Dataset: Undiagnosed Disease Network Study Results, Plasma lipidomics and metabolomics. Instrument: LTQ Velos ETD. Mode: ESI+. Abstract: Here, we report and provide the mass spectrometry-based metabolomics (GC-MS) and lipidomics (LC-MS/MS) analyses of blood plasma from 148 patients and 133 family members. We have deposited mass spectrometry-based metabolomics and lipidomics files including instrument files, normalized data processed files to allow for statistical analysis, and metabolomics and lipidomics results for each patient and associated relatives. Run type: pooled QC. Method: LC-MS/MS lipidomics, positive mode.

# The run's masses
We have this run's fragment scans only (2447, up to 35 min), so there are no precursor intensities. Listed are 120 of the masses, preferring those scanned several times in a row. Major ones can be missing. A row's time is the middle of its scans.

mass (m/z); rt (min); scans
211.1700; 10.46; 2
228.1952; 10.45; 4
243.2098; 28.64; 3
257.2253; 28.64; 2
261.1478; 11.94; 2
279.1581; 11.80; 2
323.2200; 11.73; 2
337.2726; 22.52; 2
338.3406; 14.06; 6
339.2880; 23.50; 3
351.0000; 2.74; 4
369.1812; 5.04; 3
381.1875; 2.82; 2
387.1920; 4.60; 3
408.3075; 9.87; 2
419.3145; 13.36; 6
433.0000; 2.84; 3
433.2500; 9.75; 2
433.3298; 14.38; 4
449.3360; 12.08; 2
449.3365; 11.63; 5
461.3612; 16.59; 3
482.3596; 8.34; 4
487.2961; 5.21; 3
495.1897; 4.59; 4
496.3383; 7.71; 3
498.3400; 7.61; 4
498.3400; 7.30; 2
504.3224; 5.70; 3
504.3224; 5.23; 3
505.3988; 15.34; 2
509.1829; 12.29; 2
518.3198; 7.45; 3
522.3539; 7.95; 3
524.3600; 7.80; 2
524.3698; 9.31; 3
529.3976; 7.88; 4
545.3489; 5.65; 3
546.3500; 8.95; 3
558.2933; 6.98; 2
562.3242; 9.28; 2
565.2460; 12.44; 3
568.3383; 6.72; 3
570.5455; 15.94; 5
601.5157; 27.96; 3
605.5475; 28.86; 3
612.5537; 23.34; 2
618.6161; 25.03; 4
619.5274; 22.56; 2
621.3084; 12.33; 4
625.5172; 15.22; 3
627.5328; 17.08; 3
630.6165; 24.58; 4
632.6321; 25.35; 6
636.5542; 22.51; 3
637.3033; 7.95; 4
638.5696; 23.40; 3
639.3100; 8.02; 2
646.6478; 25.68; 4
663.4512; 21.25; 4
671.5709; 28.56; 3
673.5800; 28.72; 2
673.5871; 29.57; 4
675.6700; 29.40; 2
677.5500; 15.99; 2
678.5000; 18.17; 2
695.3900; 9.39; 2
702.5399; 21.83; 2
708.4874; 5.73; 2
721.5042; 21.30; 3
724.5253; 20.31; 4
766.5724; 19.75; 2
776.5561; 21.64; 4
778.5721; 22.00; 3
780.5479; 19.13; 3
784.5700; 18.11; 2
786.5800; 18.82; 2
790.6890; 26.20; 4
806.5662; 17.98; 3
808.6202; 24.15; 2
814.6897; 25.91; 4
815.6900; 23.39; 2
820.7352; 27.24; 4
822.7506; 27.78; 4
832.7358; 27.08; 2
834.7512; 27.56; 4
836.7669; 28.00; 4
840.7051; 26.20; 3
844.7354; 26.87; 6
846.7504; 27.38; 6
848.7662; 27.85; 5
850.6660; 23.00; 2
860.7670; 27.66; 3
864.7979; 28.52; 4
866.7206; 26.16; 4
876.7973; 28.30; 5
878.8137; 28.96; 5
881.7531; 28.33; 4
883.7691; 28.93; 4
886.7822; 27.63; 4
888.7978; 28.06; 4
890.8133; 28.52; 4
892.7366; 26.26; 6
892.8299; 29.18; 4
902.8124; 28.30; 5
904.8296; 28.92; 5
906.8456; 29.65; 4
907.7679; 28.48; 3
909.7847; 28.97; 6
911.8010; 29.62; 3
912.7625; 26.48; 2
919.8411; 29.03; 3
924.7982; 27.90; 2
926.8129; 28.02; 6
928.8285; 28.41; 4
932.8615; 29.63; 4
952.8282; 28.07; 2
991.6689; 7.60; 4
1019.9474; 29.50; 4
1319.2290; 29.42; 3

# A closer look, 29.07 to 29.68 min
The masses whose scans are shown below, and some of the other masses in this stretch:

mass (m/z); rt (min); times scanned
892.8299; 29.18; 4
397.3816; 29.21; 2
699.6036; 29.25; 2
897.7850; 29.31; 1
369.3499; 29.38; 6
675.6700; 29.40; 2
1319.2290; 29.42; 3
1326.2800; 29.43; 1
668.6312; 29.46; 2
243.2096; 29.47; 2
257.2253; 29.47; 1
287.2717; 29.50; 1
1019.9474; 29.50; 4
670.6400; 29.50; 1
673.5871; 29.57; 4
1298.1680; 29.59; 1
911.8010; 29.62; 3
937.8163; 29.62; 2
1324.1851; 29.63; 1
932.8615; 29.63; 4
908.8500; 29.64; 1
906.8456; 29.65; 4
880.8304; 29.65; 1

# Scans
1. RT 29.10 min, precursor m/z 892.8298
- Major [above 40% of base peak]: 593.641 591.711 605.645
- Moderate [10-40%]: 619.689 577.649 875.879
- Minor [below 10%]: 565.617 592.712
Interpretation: Tentative composition C56H110NO6+.

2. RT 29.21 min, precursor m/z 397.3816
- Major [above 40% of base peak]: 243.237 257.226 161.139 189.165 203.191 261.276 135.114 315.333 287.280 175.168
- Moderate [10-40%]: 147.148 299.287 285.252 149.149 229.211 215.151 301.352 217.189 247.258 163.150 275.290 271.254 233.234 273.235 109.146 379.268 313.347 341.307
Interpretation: Tentative composition C29H49+. This scan alone may not settle the call. Some main peaks are unassigned, so the spectrum may be mixed.

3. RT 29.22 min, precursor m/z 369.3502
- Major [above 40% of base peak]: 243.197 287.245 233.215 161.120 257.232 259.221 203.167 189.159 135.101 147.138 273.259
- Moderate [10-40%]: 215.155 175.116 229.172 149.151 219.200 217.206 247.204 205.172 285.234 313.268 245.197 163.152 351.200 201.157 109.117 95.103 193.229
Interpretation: Tentative composition C27H45+. This scan alone may not settle the call. Some main peaks are unassigned, so the spectrum may be mixed.

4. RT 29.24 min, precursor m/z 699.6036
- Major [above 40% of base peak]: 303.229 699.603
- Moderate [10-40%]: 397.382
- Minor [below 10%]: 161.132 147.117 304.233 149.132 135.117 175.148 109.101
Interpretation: [M+Na]+ of C47H80O2; probably SE 29:1/18:2, CCCCCC=CCC=CCCCCCCCC(=O)OC1CCC2(C)C(=CCC3C2CCC2(C)C(C(C)CCC(CC)C(C)C)CCC32)C1 or a near isomer. (p = 0.78). Class: Steroids and steroid derivatives.
Annotated peaks: 147.117 C11H15+; 161.132 C12H17+; 303.229 C18H32NaO2+; 397.382 C29H49+; 699.603 C47H80NaO2+ (precursor)

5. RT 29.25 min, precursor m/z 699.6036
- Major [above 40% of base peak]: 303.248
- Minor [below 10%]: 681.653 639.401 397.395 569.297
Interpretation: Ion formula C47H80NaO2+; adduct and structure open. This scan alone may not settle the call.

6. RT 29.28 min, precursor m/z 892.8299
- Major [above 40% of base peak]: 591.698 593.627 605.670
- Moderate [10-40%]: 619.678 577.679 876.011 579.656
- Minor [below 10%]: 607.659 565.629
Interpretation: Ion formula C56H110NO6+; adduct and structure open. This scan alone may not settle the call.

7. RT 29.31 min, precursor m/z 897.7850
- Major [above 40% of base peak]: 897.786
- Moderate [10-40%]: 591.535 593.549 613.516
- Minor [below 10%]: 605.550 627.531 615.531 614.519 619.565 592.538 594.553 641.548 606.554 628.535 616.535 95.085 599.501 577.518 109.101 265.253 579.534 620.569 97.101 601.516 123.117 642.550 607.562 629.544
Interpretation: Ion C56H106NaO6+, likely [M+Na]+ of C56H106O6; structure open. (p = 0.82).
Annotated peaks: 95.085 C7H11+; 97.101 C7H13+; 109.101 C8H13+; 123.117 C9H15+; 265.253 C18H33O+; 577.518 C37H69O4+; 579.534 C37H71O4+; 591.535 C38H71O4+; 599.501 C37H68NaO4+; 605.550 C39H73O4+; 613.516 C38H70NaO4+; 619.565 C40H75O4+; 627.531 C39H72NaO4+; 629.544 C39H74NaO4+; 641.548 C40H74NaO4+; 897.786 C56H106NaO6+ (precursor)

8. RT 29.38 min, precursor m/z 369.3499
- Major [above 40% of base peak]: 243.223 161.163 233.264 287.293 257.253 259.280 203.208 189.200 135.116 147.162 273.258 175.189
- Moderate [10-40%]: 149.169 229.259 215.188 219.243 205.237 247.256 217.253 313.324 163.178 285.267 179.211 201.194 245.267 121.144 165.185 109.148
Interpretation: Ion formula C27H45+; adduct and structure open. This scan alone may not settle the call. Some main peaks are unassigned, so the spectrum may be mixed.

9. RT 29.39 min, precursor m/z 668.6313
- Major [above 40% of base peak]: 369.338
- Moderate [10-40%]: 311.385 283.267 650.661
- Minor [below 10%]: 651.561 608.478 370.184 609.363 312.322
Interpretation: Tentative composition C45H82NO2+. This scan alone may not settle the call. (p = 0.83).
Annotated peaks: 369.338 C26H43N+•

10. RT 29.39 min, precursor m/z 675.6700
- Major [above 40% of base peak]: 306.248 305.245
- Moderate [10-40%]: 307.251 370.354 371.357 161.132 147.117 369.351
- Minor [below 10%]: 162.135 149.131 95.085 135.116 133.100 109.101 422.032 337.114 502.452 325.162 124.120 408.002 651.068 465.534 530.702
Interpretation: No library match. No formula scored well. Fragments with one fitting formula: 161.132 C12H17+, 147.117 C11H15+, 95.085 C7H11+.

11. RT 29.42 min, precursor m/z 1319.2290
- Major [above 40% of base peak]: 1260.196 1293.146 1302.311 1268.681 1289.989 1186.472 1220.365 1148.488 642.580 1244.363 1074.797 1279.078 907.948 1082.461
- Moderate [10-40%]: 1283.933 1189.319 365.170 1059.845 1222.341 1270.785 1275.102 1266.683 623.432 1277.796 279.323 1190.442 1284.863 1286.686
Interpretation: Tentative composition C90H160NO4+. Another ion of the same compound would help confirm this. Some main peaks are unassigned, so the spectrum may be mixed.

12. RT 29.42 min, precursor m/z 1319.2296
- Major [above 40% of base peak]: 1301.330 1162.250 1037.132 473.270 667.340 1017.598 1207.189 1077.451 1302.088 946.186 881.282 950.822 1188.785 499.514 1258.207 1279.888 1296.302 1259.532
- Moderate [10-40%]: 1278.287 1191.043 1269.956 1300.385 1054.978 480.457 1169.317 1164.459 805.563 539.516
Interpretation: Tentative composition C90H160NO4+. Another ion of the same compound would help confirm this.

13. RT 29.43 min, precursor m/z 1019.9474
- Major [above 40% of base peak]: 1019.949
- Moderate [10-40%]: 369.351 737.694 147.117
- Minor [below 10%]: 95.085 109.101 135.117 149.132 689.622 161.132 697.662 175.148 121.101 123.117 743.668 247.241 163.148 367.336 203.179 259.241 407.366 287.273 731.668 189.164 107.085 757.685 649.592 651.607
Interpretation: [M+H]+ of C72H122O2; a weak lead is CC(C)CCCC(C)C1CCC2C3CC=C4CC(CCCCCCCCC=CCCCCCCCC(=O)OC5CCC6(C)C(=CCC7C6CCC6(C)C(C(C)CCCC(C)C)CCC76)C5)CCC4(C)C3CCC12C or something close to it. (p = 0.50).
Candidates for C72H122O2 [M+H]+, with the chance of each: CC(C)CCCC(C)C1CCC2C3CC=C4CC(CCCCCCCCC=CCCCCCCCC(=O)OC5CCC6(C)C(=CCC7C6CCC6(C)C(C(C)CCCC(C)C)CCC76)C5)CCC4(C)C3CCC12C 0.40; none of these 0.60
Annotated peaks: 95.085 C7H11+; 107.085 C8H11+; 109.101 C8H13+; 121.101 C9H13+; 123.117 C9H15+; 135.117 C10H15+; 147.117 C11H15+; 149.132 C11H17+; 161.132 C12H17+; 163.148 C12H19+; 175.148 C13H19+; 189.164 C14H21+; 203.179 C15H23+; 247.241 C18H31+; 259.241 C19H31+; 287.273 C21H35+; 367.336 C27H43+; 369.351 C27H45+; 407.366 C30H47+; 649.592 C45H77O2+; 651.607 C45H79O2+; 689.622 C48H81O2+; 697.662 C51H85+; 731.668 C51H87O2+; 737.694 C54H89+; 743.668 C52H87O2+; 757.685 C53H89O2+; 1019.949 C72H123O2+ (precursor)

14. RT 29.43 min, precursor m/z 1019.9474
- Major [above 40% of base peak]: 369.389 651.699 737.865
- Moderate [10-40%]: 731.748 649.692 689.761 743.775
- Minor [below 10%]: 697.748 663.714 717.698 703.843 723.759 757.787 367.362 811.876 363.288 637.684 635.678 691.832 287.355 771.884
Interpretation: Tentative composition C72H123O2+. This scan alone may not settle the call. Some main peaks are unassigned, so the spectrum may be mixed.

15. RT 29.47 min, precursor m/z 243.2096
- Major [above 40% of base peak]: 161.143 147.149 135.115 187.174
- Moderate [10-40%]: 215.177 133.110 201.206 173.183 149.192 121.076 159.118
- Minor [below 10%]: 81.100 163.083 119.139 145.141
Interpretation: Ion formula C18H27+; adduct and structure open. This scan alone may not settle the call. Some main peaks are unassigned, so the spectrum may be mixed.

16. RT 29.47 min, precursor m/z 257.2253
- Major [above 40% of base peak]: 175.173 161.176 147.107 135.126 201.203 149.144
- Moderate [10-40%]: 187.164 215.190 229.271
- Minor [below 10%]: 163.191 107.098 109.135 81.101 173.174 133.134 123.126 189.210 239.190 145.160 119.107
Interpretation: Ion formula C19H29+; adduct and structure open. This scan alone may not settle the call. Some main peaks are unassigned, so the spectrum may be mixed.

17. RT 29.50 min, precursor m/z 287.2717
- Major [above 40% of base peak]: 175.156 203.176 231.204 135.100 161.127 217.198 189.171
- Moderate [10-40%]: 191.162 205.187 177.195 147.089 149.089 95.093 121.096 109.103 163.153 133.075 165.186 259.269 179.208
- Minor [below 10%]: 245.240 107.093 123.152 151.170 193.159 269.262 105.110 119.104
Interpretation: Ion formula C21H35+; adduct and structure open. This scan alone may not settle the call. Some main peaks are unassigned, so the spectrum may be mixed.

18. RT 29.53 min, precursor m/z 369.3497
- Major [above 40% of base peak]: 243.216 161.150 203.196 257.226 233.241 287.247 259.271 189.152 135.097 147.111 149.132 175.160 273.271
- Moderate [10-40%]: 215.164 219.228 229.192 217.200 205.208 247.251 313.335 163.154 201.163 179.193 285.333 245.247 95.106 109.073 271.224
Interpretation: Tentative composition C27H45+. This scan alone may not settle the call. Some main peaks are unassigned, so the spectrum may be mixed.

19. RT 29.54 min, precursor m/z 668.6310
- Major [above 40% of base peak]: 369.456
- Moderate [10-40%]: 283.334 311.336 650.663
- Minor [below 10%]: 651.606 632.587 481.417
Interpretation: Tentative composition C45H82NO2+. This scan alone may not settle the call.

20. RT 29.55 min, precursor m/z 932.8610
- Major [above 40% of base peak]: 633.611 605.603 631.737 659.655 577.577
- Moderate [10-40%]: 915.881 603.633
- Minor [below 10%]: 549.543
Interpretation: Tentative composition C59H114NO6+. This scan alone may not settle the call.

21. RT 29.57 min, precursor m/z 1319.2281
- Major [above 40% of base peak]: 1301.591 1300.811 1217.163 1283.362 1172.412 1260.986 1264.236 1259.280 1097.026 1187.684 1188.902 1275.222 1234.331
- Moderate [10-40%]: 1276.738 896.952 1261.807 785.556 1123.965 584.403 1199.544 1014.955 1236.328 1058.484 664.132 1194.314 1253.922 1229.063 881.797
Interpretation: Tentative composition C90H160NO4+. Another ion of the same compound would help confirm this.

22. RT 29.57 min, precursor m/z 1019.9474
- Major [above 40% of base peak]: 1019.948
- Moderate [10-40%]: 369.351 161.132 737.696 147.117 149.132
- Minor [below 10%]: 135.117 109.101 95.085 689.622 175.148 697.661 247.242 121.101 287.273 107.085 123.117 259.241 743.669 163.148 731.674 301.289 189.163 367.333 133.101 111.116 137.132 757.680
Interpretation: Ion C72H123O2+, likely [M+H]+ of C72H122O2; structure open. This scan alone may not settle the call. (p = 0.71).
Candidates for C72H122O2 [M+H]+, with the chance of each: CC(C)CCCC(C)C1CCC2C3CC=C4CC(CCCCCCCCC=CCCCCCCCC(=O)OC5CCC6(C)C(=CCC7C6CCC6(C)C(C(C)CCCC(C)C)CCC76)C5)CCC4(C)C3CCC12C 0.25; none of these 0.75
Annotated peaks: 95.085 C7H11+; 107.085 C8H11+; 109.101 C8H13+; 111.116 C8H15+; 121.101 C9H13+; 123.117 C9H15+; 133.101 C10H13+; 135.117 C10H15+; 137.132 C10H17+; 147.117 C11H15+; 149.132 C11H17+; 161.132 C12H17+; 163.148 C12H19+; 175.148 C13H19+; 189.163 C14H21+; 247.242 C18H31+; 259.241 C19H31+; 287.273 C21H35+; 301.289 C22H37+; 367.333 C27H43+; 369.351 C27H45+; 689.622 C48H81O2+; 697.661 C51H85+; 737.696 C54H89+; 743.669 C52H87O2+; 1019.948 C72H123O2+ (precursor)

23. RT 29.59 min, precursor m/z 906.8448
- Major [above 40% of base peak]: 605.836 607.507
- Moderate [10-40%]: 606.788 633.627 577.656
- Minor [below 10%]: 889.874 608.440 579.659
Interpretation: Tentative composition C57H112NO6+.

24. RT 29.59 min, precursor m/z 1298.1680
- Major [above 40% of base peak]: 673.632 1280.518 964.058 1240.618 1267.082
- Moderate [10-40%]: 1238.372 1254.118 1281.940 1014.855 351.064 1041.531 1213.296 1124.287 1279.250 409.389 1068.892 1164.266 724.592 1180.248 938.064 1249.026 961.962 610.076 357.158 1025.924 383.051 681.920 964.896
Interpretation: Tentative composition C90H153O4+. Another ion of the same compound would help confirm this.

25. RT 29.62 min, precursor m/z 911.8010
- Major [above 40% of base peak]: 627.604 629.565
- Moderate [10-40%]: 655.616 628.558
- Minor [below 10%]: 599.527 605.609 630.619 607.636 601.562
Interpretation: Ion C57H108NaO6+, likely [M+Na]+ of C57H108O6; structure open. (p = 0.81). Class: Glycerolipids. This scan alone may not settle the call.
Annotated peaks: 607.636 C41H83O2+

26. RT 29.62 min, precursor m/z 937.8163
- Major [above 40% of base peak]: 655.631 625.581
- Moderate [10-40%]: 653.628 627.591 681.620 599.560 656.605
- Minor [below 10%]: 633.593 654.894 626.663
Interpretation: Ion formula C59H110NaO6+; adduct and structure open. This scan alone may not settle the call.

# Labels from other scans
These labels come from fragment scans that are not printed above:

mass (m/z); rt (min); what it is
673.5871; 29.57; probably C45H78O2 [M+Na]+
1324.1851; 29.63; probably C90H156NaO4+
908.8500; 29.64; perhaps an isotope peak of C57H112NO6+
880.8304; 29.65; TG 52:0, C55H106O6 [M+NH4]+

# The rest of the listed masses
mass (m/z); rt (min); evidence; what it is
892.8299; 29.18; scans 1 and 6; tentatively C56H110NO6+
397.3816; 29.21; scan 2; tentatively C29H49+ (the spectrum may be mixed)
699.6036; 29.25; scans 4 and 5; likely SE 29:1/18:2 or an isomer, C47H80O2 [M+Na]+
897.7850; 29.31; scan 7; probably C56H106O6 [M+Na]+
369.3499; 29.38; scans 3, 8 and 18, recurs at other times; tentatively C27H45+ (the spectrum may be mixed) (perhaps background, or a peak's tail)
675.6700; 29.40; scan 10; unassigned
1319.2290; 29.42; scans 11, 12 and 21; tentatively C90H160NO4+ (the spectrum may be mixed)
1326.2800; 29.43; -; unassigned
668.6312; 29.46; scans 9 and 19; tentatively C45H82NO2+
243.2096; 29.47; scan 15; probably C18H27+ (the spectrum may be mixed)
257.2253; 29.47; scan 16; probably C19H29+ (the spectrum may be mixed)
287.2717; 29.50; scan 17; probably C21H35+ (the spectrum may be mixed)
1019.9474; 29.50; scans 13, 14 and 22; tentatively CC(C)CCCC(C)C1CCC2C3CC=C4CC(CCCCCCCCC=CCCCCCCCC(=O)OC5CCC6(C)C(=CCC7C6CCC6(C)C(C(C)CCCC(C)C)CCC76)C5)CCC4(C)C3CCC12C or an isomer, C72H122O2 [M+H]+
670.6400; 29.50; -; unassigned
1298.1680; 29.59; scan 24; tentatively C90H153O4+
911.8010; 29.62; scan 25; probably C57H108O6 [M+Na]+
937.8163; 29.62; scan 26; probably C59H110NaO6+
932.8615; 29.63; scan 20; tentatively C59H114NO6+
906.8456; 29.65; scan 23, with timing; probably [M+NH4]+ of the molecule that gives 911.8010 (C57H108O6)

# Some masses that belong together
- At 29.62 min, 2 masses probably come from one molecule, C57H108O6: 911.8010 [M+Na]+ and 906.8456 [M+NH4]+.